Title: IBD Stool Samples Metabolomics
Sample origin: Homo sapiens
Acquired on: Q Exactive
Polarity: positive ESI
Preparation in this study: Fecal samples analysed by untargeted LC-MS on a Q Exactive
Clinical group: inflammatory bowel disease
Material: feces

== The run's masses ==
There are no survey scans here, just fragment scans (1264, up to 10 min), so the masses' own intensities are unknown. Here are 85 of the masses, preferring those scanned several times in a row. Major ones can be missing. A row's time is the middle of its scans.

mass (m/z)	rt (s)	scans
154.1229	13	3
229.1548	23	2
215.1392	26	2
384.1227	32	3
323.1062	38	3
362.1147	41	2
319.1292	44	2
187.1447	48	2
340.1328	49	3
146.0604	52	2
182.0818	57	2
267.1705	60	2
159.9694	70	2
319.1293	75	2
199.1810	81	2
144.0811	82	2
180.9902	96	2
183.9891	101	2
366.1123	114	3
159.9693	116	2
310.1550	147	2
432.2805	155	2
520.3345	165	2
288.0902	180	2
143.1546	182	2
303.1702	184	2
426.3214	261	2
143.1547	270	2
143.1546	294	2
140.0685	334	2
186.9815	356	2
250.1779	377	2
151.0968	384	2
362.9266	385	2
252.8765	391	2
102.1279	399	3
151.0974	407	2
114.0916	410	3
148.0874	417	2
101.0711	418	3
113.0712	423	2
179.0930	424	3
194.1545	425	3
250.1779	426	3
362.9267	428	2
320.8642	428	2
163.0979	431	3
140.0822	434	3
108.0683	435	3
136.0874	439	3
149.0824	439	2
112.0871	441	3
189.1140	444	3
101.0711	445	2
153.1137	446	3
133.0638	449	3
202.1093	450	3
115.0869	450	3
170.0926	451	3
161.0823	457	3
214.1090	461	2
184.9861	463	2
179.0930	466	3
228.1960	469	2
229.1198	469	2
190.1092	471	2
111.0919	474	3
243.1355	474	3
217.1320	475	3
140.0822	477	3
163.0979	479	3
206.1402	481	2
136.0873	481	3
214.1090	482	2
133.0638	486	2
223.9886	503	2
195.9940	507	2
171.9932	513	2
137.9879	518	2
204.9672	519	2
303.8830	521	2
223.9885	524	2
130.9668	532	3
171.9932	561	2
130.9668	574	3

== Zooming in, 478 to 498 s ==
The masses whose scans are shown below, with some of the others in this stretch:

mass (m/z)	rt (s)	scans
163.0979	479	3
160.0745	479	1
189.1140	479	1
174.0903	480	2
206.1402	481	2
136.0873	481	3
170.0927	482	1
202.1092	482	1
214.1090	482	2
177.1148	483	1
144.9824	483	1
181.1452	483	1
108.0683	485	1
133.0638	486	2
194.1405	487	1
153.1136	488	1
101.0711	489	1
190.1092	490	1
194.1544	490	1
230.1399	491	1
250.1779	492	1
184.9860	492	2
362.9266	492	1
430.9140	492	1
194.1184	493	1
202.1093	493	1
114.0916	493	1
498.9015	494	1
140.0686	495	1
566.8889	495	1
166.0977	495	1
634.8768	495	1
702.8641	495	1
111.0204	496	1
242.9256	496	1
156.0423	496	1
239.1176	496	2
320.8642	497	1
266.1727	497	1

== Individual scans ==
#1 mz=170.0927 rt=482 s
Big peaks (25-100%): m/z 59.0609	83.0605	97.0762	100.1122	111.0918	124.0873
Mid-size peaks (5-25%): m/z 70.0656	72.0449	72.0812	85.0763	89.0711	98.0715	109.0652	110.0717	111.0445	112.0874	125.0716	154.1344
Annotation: Likely formula C7H11N3O2 ([M+H]+, ion C7H12N3O2+). Confidence 0.78.
Assigned peaks: 59.0609: C2H7N2+ loss of C5H5NO2; 70.0656: C4H8N+ loss of C3H4N2O2; 72.0449: C3H6NO+ loss of C4H6N2O; 72.0812: C4H10N+ loss of C3H2N2O2; 83.0605: C4H7N2+ loss of C3H5NO2; 85.0763: C4H9N2+ loss of C3H3NO2; 89.0711: C3H9N2O+ loss of C4H3NO; 97.0762: C5H9N2+ loss of C2H3NO2; 98.0715: C4H8N3+ loss of C3H4O2; 110.0717: C5H8N3+ loss of C2H4O2; 111.0445: C6H7O2+ loss of CH5N3; 111.0918: C6H11N2+ loss of CHNO2; 112.0874: C5H10N3+ loss of C2H2O2; 124.0873: C6H10N3+ loss of CH2O2; 125.0716: C6H9N2O+ loss of CH3NO
Structure candidates, most likely first: 1-Methyl-L-histidine, Cn1cnc(CC(N)C(=O)O)c1 as [M+H]+ (0.06); 3-methylhistidine, C[n+]1c[nH]cc1CC(N)C(=O)O as [M+H]+ (0.06); 2-(1H-imidazol-5-ylmethylamino)propanoic acid, CC(NCc1cnc[nH]1)C(=O)O as [M+H]+ (0.04); none of these (0.84)

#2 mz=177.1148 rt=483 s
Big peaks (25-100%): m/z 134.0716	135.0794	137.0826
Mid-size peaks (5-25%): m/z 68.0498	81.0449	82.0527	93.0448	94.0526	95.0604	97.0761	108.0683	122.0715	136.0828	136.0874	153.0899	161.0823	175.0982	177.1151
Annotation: By mass alone: 161.0823 C8H9N4+, 137.0826 C6H9N4+, 136.0874 C7H10N3+, 134.0716 C7H8N3+, 122.0715 C6H8N3+, 97.0761 C5H9N2+, 95.0604 C5H7N2+, 93.0448 C5H5N2+, 81.0449 C4H5N2+, 68.0498 C4H6N+. No confident formula. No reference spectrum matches.

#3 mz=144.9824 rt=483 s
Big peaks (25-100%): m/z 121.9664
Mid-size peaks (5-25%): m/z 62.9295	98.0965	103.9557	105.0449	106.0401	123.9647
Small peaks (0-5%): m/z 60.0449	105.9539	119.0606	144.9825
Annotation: Likely inorganic or metal-containing ion. Confidence 0.80.

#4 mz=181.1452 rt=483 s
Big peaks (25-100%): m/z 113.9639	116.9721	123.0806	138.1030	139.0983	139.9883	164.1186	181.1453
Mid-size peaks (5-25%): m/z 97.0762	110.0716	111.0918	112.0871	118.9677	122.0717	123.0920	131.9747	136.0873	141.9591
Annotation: Best ion formula, uncertain: C9H17N4+. Another ion of the same compound would help confirm this. Confidence 0.89.
Assigned peaks: 97.0762: C5H9N2+ loss of C4H8N2; 110.0716: C5H8N3+ loss of C4H9N; 111.0918: C6H11N2+ loss of C3H6N2; 112.0871: C5H10N3+ loss of C4H7N; 122.0717: C6H8N3+ loss of C3H9N; 123.0920: C7H11N2+ loss of C2H6N2; 136.0873: C7H10N3+ loss of C2H7N; 138.1030: C7H12N3+ loss of C2H5N; 139.0983: C6H11N4+ loss of C3H6; 164.1186: C9H14N3+ loss of NH3; 181.1453: C9H17N4+ precursor

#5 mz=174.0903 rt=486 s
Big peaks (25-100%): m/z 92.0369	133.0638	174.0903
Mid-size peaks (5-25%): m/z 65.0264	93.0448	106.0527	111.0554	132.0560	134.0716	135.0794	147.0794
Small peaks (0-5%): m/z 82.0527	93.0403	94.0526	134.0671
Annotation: Precursor loses HCN to 147.0794. By mass alone: 134.0716 C7H8N3+, 132.0560 C7H6N3+. No confident formula. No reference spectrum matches.

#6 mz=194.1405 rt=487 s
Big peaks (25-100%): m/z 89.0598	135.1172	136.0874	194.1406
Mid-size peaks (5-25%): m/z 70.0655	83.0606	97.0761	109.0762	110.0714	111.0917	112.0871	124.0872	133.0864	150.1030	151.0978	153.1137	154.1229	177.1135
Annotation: Best ion formula, uncertain: C9H16N5+. A better scan would help confirm this. Confidence 0.81.
Assigned peaks: 70.0655: C4H8N+ loss of C5H8N4; 83.0606: C4H7N2+ loss of C5H9N3; 97.0761: C5H9N2+ loss of C4H7N3; 109.0762: C6H9N2+ loss of C3H7N3; 110.0714: C5H8N3+ loss of C4H8N2; 111.0917: C6H11N2+ loss of C3H5N3; 112.0871: C5H10N3+ loss of C4H6N2; 124.0872: C6H10N3+ loss of C3H6N2; 136.0874: C7H10N3+ loss of C2H6N2; 150.1030: C8H12N3+ loss of CH4N2; 151.0978: C7H11N4+ loss of C2H5N; 153.1137: C7H13N4+ loss of C2H3N; 194.1406: C9H16N5+ precursor

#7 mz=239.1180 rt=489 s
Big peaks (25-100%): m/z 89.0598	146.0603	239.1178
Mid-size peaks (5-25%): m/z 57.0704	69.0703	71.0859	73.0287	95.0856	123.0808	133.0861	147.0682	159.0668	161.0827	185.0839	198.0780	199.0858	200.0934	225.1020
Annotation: Best ion formula, uncertain: C15H15N2O+. A better scan would help confirm this.

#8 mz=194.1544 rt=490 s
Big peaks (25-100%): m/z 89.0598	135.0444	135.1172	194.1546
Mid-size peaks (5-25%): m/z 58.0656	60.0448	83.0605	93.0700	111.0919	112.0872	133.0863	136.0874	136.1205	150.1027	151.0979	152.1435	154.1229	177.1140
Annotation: Best ion formula, uncertain: C12H20NO+. A better scan would help confirm this.

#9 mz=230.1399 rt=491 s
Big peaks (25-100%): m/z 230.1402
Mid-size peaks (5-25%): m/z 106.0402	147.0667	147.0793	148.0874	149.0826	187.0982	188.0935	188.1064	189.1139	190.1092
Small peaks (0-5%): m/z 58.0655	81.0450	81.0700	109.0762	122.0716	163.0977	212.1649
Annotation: Best ion formula, uncertain: C12H16N5+. A better scan would help confirm this. Confidence 0.81.
Assigned peaks: 58.0655: C3H8N+ loss of C9H8N4; 81.0450: C4H5N2+ loss of C8H11N3; 81.0700: C6H9+ loss of C6H7N5; 106.0402: C5H4N3+ loss of C7H12N2; 109.0762: C6H9N2+ loss of C6H7N3; 122.0716: C6H8N3+ loss of C6H8N2; 147.0667: C7H7N4+ loss of C5H9N; 147.0793: C8H9N3+•; 148.0874: C8H10N3+ loss of C4H6N2; 149.0826: C7H9N4+ loss of C5H7N; 163.0977: C8H11N4+ loss of C4H5N; 187.0982: C10H11N4+ loss of C2H5N; 188.0935: C9H10N5+ loss of C3H6; 188.1064: C10H12N4+•; 189.1139: C10H13N4+ loss of C2H3N; 230.1402: C12H16N5+ precursor

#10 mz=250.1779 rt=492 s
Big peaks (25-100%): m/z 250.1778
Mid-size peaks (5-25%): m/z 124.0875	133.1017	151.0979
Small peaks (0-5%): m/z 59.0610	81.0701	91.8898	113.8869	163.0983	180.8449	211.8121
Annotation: The ion is C13H25NNaO2+. Another ion of the same compound would help confirm this. Confidence 0.98.
Assigned peaks: 81.0701: C6H9+ loss of C7H16NNaO2; 133.1017: C10H13+; 250.1778: C13H25NNaO2+ precursor

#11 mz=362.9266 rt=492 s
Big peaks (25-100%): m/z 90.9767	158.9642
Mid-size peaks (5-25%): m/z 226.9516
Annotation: Likely salt cluster ion. Confidence 0.94.

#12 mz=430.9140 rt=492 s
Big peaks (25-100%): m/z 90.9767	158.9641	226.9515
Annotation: Likely salt cluster ion. Confidence 0.84.

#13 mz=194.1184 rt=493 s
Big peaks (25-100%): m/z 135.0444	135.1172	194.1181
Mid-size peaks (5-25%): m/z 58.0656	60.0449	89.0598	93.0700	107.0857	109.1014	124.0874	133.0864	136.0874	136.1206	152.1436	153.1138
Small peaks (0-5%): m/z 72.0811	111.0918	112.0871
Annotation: Precursor loses C3H9N to 135.0444. By mass alone: 153.1138 C7H13N4+, 136.0874 C7H10N3+, 135.1172 C10H15+, 124.0874 C6H10N3+, 109.1014 C8H13+, 107.0857 C8H11+, 93.0700 C7H9+, 89.0598 C4H9O2+, 72.0811 C4H10N+, 60.0449 C2H6NO+, 58.0656 C3H8N+. No confident formula. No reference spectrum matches.

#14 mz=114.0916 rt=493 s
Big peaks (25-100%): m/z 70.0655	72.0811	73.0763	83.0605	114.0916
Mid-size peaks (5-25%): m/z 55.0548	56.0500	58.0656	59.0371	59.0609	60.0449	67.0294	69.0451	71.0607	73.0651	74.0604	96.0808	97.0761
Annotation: Likely formula C6H11NO ([M+H]+, ion C6H12NO+). Confidence 0.76.
Assigned peaks: 55.0548: C4H7+ loss of C2H5NO; 56.0500: C3H6N+ loss of C3H6O; 58.0656: C3H8N+ loss of C3H4O; 60.0449: C2H6NO+ loss of C4H6; 70.0655: C4H8N+ loss of C2H4O; 72.0811: C4H10N+ loss of C2H2O; 73.0651: C4H9O+ loss of C2H3N; 74.0604: C3H8NO+ loss of C3H4; 96.0808: C6H10N+ loss of H2O; 114.0916: C6H12NO+ precursor

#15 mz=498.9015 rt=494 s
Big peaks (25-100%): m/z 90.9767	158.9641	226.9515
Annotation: Likely salt cluster ion. Confidence 0.96.

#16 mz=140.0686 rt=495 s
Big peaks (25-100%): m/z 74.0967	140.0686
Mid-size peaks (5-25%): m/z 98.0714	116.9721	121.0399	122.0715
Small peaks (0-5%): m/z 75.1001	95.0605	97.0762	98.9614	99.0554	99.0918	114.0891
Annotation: By mass alone: 98.0714 C4H8N3+, 95.0605 C5H7N2+. No confident formula. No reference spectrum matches.

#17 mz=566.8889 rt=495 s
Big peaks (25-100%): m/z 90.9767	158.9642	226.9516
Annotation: Likely salt cluster ion. Confidence 0.80.

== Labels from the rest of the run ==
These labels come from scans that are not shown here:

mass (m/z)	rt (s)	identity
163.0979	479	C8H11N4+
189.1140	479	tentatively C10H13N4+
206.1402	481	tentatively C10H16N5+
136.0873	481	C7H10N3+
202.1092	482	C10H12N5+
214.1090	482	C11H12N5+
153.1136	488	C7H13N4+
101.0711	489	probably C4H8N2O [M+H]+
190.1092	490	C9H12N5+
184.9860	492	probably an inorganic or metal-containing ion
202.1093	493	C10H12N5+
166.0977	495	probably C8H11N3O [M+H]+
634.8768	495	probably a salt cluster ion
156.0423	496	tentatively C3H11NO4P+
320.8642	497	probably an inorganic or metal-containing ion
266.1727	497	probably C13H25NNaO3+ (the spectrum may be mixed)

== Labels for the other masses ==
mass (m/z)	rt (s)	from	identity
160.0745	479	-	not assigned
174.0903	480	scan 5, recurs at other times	not assigned (perhaps background, or a peak's tail)
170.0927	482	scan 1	probably C7H11N3O2 [M+H]+
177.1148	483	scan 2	not assigned
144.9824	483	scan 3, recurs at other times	probably an inorganic or metal-containing ion (perhaps background, or a peak's tail)
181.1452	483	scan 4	tentatively C9H17N4+
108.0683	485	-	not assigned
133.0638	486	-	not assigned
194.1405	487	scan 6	tentatively C9H16N5+
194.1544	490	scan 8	tentatively C12H20NO+
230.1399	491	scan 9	tentatively C12H16N5+
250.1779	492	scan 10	probably C13H25NNaO2+
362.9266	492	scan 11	probably a salt cluster ion
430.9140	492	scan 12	probably a salt cluster ion
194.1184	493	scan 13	not assigned
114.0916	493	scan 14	probably C6H11NO [M+H]+
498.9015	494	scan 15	probably a salt cluster ion
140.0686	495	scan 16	not assigned
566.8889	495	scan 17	probably a salt cluster ion
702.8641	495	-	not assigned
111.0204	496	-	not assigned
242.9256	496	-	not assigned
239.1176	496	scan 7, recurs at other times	tentatively C15H15N2O+ (perhaps background, or a peak's tail)